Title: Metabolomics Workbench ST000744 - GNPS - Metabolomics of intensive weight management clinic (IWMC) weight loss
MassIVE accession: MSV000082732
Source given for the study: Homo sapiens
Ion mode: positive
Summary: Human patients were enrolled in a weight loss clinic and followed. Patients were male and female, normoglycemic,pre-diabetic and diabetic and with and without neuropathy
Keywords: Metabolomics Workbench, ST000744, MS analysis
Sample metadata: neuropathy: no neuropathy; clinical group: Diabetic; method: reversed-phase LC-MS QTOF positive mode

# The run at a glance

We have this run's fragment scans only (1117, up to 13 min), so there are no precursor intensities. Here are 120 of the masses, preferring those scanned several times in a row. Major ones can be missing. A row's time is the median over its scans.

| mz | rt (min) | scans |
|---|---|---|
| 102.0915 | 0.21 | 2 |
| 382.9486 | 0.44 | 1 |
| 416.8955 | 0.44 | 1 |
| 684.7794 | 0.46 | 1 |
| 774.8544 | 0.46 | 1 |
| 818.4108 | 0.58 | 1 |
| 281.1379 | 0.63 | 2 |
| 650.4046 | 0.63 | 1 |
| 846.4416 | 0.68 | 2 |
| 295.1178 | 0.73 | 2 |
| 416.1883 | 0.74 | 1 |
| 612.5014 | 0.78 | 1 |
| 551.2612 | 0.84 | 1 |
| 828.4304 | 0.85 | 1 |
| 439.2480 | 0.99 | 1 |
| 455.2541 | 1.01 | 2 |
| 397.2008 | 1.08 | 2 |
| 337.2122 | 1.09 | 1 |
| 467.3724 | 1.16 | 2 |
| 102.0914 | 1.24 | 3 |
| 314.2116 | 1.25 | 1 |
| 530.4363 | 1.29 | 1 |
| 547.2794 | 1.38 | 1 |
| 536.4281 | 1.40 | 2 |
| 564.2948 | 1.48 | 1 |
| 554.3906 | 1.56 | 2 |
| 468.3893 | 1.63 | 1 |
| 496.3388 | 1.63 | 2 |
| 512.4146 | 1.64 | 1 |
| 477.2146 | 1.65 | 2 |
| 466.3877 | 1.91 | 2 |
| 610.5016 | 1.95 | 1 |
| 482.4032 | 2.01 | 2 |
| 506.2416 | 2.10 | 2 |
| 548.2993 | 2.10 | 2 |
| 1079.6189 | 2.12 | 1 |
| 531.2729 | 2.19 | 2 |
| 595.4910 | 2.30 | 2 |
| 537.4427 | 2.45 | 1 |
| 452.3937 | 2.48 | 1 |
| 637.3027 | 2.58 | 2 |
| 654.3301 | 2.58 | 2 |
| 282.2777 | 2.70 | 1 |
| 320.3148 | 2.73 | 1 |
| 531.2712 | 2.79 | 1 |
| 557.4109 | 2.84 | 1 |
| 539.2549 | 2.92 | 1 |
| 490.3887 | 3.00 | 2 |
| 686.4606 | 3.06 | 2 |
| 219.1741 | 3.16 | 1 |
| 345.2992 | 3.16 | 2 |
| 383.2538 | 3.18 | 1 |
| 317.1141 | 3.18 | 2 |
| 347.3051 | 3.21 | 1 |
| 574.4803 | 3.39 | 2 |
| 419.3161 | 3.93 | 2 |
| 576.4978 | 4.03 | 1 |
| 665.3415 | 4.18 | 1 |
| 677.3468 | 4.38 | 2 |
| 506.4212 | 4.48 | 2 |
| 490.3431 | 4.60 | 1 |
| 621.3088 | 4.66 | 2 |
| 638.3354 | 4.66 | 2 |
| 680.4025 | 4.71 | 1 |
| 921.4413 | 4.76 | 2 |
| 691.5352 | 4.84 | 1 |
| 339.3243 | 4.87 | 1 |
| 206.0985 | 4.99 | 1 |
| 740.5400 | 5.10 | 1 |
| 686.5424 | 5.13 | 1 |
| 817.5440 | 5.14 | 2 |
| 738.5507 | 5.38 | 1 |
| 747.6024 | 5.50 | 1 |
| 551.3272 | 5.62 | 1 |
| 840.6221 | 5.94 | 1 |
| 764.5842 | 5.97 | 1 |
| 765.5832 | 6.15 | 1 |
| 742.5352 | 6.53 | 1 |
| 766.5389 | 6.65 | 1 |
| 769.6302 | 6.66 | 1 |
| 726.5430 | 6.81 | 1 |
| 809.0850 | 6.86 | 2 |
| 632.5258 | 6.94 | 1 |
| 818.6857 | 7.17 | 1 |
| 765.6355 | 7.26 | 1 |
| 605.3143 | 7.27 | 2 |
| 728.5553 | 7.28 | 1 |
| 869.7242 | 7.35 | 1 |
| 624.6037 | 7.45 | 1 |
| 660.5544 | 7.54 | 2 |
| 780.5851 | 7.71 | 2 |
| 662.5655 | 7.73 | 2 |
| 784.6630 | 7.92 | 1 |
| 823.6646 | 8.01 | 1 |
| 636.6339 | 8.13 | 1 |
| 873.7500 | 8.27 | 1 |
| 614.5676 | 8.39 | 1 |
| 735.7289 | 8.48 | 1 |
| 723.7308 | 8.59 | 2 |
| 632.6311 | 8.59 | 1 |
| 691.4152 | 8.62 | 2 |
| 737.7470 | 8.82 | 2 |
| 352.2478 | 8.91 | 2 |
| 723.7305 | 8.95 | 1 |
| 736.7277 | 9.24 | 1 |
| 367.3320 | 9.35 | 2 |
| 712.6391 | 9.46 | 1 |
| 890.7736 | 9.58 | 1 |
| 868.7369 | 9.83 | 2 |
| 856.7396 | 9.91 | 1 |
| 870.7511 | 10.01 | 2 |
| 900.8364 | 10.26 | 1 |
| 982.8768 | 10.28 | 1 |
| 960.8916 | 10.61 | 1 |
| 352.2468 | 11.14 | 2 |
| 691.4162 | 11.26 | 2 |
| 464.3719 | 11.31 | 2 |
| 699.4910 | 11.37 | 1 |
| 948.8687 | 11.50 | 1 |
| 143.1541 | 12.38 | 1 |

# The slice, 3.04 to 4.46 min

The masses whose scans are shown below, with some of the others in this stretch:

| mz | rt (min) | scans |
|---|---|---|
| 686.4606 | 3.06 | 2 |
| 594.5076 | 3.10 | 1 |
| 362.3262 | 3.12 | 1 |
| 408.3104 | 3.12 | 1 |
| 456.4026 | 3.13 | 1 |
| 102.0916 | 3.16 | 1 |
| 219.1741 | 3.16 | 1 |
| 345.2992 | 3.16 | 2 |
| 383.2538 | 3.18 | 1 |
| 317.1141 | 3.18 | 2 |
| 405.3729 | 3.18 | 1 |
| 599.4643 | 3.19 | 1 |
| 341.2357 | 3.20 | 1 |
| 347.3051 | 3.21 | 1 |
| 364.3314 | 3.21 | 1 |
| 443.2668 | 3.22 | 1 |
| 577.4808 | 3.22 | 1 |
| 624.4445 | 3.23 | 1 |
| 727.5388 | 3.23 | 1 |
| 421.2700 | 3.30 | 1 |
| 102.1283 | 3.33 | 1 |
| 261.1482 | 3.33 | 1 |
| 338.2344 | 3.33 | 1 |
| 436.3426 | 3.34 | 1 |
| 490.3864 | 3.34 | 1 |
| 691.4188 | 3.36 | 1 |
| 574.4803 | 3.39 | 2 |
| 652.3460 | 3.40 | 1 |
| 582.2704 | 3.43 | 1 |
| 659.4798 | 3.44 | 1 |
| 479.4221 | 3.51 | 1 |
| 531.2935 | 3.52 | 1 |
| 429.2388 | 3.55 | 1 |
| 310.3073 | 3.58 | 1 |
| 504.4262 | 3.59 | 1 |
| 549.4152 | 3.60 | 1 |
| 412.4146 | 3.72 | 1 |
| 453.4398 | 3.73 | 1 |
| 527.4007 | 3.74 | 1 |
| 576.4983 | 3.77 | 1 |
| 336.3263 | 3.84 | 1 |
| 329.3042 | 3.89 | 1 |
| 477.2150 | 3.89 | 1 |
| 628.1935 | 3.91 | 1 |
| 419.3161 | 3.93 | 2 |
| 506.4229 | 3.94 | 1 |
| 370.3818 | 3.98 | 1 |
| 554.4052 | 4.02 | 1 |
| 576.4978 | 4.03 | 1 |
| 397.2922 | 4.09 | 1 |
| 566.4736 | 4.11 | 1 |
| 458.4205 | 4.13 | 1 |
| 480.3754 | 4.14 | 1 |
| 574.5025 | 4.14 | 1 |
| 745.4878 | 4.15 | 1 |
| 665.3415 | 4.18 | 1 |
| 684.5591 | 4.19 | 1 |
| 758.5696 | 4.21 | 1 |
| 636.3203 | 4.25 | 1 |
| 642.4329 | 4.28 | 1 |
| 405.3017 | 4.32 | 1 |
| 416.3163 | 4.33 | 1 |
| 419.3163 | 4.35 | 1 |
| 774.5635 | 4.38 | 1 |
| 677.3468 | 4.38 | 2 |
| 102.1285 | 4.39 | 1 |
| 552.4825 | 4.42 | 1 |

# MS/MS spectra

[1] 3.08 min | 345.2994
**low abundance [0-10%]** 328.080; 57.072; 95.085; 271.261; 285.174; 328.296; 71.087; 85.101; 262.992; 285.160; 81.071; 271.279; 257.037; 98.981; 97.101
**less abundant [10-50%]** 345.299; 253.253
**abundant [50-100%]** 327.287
A weak lead: MG 17:0, C20H40O4, [M+H]+. Estimated probability 0.62.
Peak assignments:
  95.085: C7H11+
  253.253: C17H33O+ (C3H8O3 lost)
  327.287: C20H39O3+ (H2O lost)
  345.299: precursor

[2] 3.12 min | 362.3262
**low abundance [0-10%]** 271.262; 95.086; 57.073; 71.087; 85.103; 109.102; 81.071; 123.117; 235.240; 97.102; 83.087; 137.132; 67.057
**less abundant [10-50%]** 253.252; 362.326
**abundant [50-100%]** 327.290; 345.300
Appears at about the same time as scan 1, and the two masses fit one molecule, C20H40O4, as [M+H]+ there and [M+NH4]+ here. Likely the lipid MG 17:0 (C20H40O4, [M+NH4]+). Estimated probability 0.83.
Peak assignments:
  95.086: C7H11+
  253.252: C17H33O+
  271.262: C17H35O2+ (C3H9NO2 lost)
  327.290: C20H39O3+ (H2O + NH3 lost)
  345.300: C20H41O4+ (NH3 lost)
  362.326: precursor

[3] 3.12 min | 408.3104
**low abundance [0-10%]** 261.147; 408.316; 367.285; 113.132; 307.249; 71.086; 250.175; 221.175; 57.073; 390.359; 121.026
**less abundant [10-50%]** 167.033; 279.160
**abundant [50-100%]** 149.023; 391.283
C24H42NO4+; most likely C24H38O4 as [M+NH4]+. No structure assigned. Estimated probability 0.87. Class: Benzene and substituted derivatives.
Peak assignments:
  149.023: C8H5O3+
  167.033: C8H7O4+
  279.160: C16H23O4+
  391.283: C24H39O4+ (NH3 lost)

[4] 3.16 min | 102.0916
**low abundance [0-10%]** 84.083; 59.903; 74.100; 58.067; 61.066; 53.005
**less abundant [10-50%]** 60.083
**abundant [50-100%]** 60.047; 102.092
Best ion formula, uncertain: C5H12NO+.

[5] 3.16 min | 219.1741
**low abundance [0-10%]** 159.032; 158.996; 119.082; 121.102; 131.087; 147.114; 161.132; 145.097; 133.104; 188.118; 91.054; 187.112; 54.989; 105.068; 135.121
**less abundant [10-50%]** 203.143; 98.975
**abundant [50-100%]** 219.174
Best ion formula, uncertain: C15H23O+. This spectrum alone may not be enough to confirm it.

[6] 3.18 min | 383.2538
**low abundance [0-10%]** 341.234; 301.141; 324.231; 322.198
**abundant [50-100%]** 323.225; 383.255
Appears at about the same time as scan 2, and the two masses fit one molecule, C20H40O4, as [M+NH4]+ there and [M+K]+ here. So this ion is probably C20H40KO4+.

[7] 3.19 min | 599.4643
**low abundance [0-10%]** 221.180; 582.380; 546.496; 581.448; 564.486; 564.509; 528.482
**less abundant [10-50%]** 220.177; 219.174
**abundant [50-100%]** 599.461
Best ion formula, uncertain: C36H64NaO5+. This ion alone may not settle the call.

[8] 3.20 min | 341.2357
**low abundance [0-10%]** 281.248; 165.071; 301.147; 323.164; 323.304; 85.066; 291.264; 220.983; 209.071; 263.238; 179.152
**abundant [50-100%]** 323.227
Probably not a sample metabolite as such: calcium adduct ion, CaC18H37O3+. Estimated probability 0.53.

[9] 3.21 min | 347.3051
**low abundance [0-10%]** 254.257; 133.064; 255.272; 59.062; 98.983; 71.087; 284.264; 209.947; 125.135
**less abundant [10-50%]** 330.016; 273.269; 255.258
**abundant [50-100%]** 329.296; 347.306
C20H44O2P+; most likely C20H43O2P as [M+H]+. No structure assigned. Estimated probability 0.73.
Possible structures for C20H43O2P [M+H]+ (probability):
  didecylphosphinic acid, CCCCCCCCCCP(=O)(O)CCCCCCCCCC 0.39
  8-dihexylphosphoryloctan-1-ol, CCCCCCP(=O)(CCCCCC)CCCCCCCCO 0.04
  not listed 0.57

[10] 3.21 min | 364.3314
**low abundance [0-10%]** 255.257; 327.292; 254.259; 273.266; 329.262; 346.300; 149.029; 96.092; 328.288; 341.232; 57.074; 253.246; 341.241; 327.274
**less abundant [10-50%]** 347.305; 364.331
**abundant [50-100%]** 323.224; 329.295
Elutes with scan 9, and together they fit one molecule, C20H43O2P, as [M+H]+ there and [M+NH4]+ here. Without that clue: Precursor loses NH3 to 347.305, H2O + NH3 to 329.295.

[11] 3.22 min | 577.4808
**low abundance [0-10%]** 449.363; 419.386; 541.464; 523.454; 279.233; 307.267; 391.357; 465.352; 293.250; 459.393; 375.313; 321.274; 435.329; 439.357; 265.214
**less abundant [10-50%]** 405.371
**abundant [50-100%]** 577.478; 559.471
Best ion formula, uncertain: C36H65O5+. Estimated probability 0.56.
Peak assignments:
  279.233: C18H31O2+
  391.357: C26H47O2+
  405.371: C27H49O2+
  419.386: C28H51O2+
  449.363: C28H49O4+
  523.454: C36H59O2+ (3 H2O lost)
  541.464: C36H61O3+ (2 H2O lost)
  559.471: C36H63O4+ (H2O lost)
  577.478: precursor

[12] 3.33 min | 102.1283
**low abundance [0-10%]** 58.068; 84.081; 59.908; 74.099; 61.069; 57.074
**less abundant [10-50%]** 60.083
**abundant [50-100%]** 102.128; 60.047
Best ion formula, uncertain: C6H16N+.

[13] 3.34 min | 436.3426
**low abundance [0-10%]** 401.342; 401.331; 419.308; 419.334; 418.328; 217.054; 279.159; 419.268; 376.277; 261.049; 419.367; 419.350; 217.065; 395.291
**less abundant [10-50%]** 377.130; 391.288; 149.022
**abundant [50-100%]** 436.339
Best ion formula, uncertain: C26H46NO4+. This scan alone may not settle the call.

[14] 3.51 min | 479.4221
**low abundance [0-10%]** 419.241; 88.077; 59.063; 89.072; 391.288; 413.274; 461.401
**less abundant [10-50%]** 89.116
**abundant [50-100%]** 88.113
Ranked ion formulas (unconfirmed): C29H55N2O3+ 0.12. By mass alone: 88.113 C5H14N+.

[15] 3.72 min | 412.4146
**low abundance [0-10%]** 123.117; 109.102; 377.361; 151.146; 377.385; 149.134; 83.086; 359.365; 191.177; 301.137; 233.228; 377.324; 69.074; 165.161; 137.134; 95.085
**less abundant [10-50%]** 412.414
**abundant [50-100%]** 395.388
C26H54NO2+; most likely C26H50O2 as [M+NH4]+. No structure assigned. Estimated probability 0.81. Class: Fatty Acyls.
Peak assignments:
  395.388: C26H51O2+ (NH3 lost)
  412.414: precursor

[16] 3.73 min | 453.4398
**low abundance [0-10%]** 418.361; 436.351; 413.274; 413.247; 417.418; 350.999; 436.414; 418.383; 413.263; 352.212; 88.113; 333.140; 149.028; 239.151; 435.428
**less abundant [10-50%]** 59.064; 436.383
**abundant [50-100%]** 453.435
Precursor loses NH3 to 436.414, H2O to 435.428, 2 H2O to 417.418. By mass alone: 88.113 C5H14N+.

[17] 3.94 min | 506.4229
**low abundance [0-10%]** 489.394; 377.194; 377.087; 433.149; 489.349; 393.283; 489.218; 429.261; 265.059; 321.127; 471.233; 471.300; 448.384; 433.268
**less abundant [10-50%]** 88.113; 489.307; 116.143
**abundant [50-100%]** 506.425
By mass alone: 116.143 C7H18N+, 88.113 C5H14N+.

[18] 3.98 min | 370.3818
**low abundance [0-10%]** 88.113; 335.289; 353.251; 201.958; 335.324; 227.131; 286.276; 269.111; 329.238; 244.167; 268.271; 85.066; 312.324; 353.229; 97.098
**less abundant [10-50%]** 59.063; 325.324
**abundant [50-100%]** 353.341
Precursor loses C2H7N to 325.324. By mass alone: 88.113 C5H14N+.

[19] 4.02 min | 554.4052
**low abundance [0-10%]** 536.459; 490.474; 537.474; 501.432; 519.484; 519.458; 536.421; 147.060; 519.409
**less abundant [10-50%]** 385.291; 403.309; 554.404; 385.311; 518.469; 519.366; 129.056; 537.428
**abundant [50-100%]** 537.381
Precursor loses NH3 to 537.381, H2O + NH3 to 519.366.

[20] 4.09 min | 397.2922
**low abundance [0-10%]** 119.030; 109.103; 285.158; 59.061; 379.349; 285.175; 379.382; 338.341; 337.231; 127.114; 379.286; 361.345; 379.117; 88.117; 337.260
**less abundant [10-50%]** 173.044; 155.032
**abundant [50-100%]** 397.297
By mass alone: 59.061 C2H7N2+.

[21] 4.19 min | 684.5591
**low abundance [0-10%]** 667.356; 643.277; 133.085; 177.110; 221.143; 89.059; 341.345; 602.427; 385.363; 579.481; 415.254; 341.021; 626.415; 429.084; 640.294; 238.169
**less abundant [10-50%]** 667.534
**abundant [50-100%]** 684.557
C36H78NO10+; most likely C36H74O10 as [M+NH4]+. No structure assigned. Estimated probability 0.79. Class: Organooxygen compounds. This scan alone may not settle the call.
Possible structures for C36H74O10 [M+NH4]+ (probability):
  CCCCCCCCCCCCCCCCCCOCCOCCOCCOCCOCCOCCOCCOCCOCCO 0.39
  not listed 0.61
Peak assignments:
  415.254: C18H39O10+
  579.481: C32H67O8+
  667.534: C36H75O10+ (NH3 lost)
  684.557: precursor

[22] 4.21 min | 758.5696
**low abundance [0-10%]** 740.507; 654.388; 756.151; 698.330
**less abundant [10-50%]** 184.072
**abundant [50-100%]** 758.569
phosphatidylcholine; PC 34:2; C42H80NO8P; [M+H]+. Only the total of carbons and double bonds is known.
Peak assignments:
  184.072: C5H15NO4P+
  758.569: precursor

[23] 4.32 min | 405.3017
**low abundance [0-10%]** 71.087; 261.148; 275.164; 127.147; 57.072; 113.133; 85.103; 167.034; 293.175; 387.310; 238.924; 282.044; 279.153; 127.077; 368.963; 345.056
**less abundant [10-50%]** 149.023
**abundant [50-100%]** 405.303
[M+H]+ of C25H40O4; a weak lead is 2-O-(6-methylheptyl) 1-O-nonyl benzene-1,2-dicarboxylate, CCCCCCCCCOC(=O)c1ccccc1C(=O)OCCCCCC(C)C or something close to it. Estimated probability 0.52. Class: Benzene and substituted derivatives.
Peak assignments:
  71.087: C5H11+
  113.133: C8H17+
  127.147: C9H19+
  149.023: C8H5O3+
  167.034: C8H7O4+
  261.148: C16H21O3+
  275.164: C17H23O3+
  293.175: C17H25O4+
  405.303: precursor

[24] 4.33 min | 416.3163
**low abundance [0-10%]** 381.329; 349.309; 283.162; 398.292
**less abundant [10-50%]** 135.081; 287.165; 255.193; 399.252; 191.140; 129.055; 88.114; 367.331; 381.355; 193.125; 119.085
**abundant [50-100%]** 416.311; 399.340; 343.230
By mass alone: 135.081 C9H11O+, 119.085 C9H11+.

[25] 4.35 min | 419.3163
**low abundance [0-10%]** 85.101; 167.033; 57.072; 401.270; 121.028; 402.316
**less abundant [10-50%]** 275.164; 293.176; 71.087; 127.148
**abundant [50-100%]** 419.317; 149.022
Likely Diisononyl phthalate, CC(C)CCCCCCOC(=O)c1ccccc1C(=O)OCCCCCCC(C)C or a close isomer (C26H42O4, [M+H]+). Estimated probability 0.76. Class: Benzene and substituted derivatives.
Peak assignments:
  85.101: C6H13+
  127.148: C9H19+
  149.022: C8H5O3+
  167.033: C8H7O4+
  275.164: C17H23O3+
  293.176: C17H25O4+
  419.317: precursor

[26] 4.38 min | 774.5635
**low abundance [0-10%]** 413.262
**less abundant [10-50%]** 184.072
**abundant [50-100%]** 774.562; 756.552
A weak lead: PC 34:2;O, C42H80NO9P, [M+H]+. This scan alone may not settle the call. Estimated probability 0.70.
Peak assignments:
  184.072: C5H15NO4P+
  756.552: C42H79NO8P+ (H2O lost)
  774.562: precursor

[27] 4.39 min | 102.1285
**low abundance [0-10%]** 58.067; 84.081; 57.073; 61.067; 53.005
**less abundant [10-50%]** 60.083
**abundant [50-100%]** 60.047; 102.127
Best ion formula, uncertain: C6H16N+. Much of the strong signal is not assigned to this ion.

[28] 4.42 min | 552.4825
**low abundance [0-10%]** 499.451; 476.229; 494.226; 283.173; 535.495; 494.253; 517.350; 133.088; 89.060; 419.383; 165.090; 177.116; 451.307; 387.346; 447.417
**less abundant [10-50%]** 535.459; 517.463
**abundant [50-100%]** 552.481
[M+NH4]+ of C30H62O7; a weak lead is CCCCCCCCCCCCCCCCCCOCCOCCOCCOCCOCCOCCO or something close to it. Estimated probability 0.66.
Peak assignments:
  165.090: C10H13O2+
  535.459: C30H63O7+ (NH3 lost)
  552.481: precursor

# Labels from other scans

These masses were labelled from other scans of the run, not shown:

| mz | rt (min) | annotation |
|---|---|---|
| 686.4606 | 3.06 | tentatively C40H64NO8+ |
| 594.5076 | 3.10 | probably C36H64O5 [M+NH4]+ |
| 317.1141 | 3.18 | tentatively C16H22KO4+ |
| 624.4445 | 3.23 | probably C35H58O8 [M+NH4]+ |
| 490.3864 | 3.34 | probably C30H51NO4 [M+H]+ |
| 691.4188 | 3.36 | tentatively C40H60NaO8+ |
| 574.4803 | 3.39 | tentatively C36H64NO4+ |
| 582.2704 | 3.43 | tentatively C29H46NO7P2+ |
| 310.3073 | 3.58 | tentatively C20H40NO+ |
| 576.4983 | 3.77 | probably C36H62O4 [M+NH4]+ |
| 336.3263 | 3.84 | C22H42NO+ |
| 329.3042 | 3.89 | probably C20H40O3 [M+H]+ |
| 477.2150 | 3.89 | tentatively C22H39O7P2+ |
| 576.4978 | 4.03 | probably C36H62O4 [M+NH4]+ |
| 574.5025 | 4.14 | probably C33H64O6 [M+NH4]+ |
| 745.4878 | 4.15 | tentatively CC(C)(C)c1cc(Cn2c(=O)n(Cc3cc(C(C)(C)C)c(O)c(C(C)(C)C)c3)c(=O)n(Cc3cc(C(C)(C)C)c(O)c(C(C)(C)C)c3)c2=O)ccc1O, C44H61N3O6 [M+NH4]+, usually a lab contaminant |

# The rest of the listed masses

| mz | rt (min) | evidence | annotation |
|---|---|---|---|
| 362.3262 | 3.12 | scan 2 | likely MG 17:0, C20H40O4 [M+NH4]+ |
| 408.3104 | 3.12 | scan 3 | probably C24H38O4 [M+NH4]+ |
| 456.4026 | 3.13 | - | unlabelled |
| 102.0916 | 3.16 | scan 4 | tentatively C5H12NO+ |
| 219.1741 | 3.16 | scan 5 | tentatively C15H23O+ |
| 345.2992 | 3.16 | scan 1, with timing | probably [M+H]+ of the molecule that gives 362.3262 (likely MG 17:0) |
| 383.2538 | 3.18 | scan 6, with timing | probably [M+K]+ of the molecule that gives 362.3262 (likely MG 17:0) |
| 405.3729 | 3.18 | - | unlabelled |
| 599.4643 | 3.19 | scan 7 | tentatively C36H64NaO5+ |
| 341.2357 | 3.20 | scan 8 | probably a calcium adduct ion |
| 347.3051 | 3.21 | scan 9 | probably C20H43O2P [M+H]+ |
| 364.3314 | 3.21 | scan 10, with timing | probably [M+NH4]+ of the molecule that gives 347.3051 (C20H43O2P) |
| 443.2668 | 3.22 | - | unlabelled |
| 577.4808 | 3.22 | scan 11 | tentatively C36H65O5+ |
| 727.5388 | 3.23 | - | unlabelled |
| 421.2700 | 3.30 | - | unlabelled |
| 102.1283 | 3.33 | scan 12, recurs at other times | tentatively C6H16N+ (perhaps background, or a peak's tail) |
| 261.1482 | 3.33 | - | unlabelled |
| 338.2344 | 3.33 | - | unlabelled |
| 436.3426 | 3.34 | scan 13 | tentatively C26H46NO4+ |
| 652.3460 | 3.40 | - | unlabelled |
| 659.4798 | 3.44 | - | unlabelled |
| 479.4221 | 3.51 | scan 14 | unlabelled |
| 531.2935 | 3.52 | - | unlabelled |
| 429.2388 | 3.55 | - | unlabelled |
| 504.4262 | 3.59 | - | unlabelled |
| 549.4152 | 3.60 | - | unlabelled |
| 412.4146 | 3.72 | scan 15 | probably C26H50O2 [M+NH4]+ |
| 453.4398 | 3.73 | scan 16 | unlabelled |
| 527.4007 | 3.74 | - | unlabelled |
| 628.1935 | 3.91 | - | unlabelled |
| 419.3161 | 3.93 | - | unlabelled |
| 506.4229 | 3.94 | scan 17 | unlabelled |
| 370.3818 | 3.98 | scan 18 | unlabelled |
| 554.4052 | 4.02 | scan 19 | unlabelled |
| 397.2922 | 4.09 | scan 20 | unlabelled |
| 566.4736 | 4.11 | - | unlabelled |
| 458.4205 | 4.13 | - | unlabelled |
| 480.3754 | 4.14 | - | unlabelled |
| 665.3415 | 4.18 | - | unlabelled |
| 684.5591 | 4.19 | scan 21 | probably C36H74O10 [M+NH4]+ |
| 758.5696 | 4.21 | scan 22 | PC 34:2, C42H80NO8P [M+H]+ |
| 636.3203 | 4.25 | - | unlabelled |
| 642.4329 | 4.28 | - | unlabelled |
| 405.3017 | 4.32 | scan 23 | tentatively 2-O-(6-methylheptyl) 1-O-nonyl benzene-1,2-dicarboxylate or an isomer, C25H40O4 [M+H]+, usually a lab contaminant |
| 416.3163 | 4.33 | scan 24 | unlabelled |
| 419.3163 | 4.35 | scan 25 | likely Diisononyl phthalate or an isomer, C26H42O4 [M+H]+, usually a lab contaminant |
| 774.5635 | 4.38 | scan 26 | tentatively PC 34:2;O, C42H80NO9P [M+H]+ |
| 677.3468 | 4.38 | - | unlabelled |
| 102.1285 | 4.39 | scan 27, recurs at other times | tentatively C6H16N+ (the spectrum may be mixed) (perhaps background, or a peak's tail) |
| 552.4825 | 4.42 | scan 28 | tentatively CCCCCCCCCCCCCCCCCCOCCOCCOCCOCCOCCOCCO or an isomer, C30H62O7 [M+NH4]+, usually a lab contaminant |

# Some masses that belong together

- At 3.12 min, 3 masses probably come from one molecule, likely MG 17:0 (C20H40O4): 362.3262 [M+NH4]+, 345.2992 [M+H]+ and 383.2538 [M+K]+.
- At 3.21 min, 2 masses probably come from one molecule, C20H43O2P: 347.3051 [M+H]+ and 364.3314 [M+NH4]+.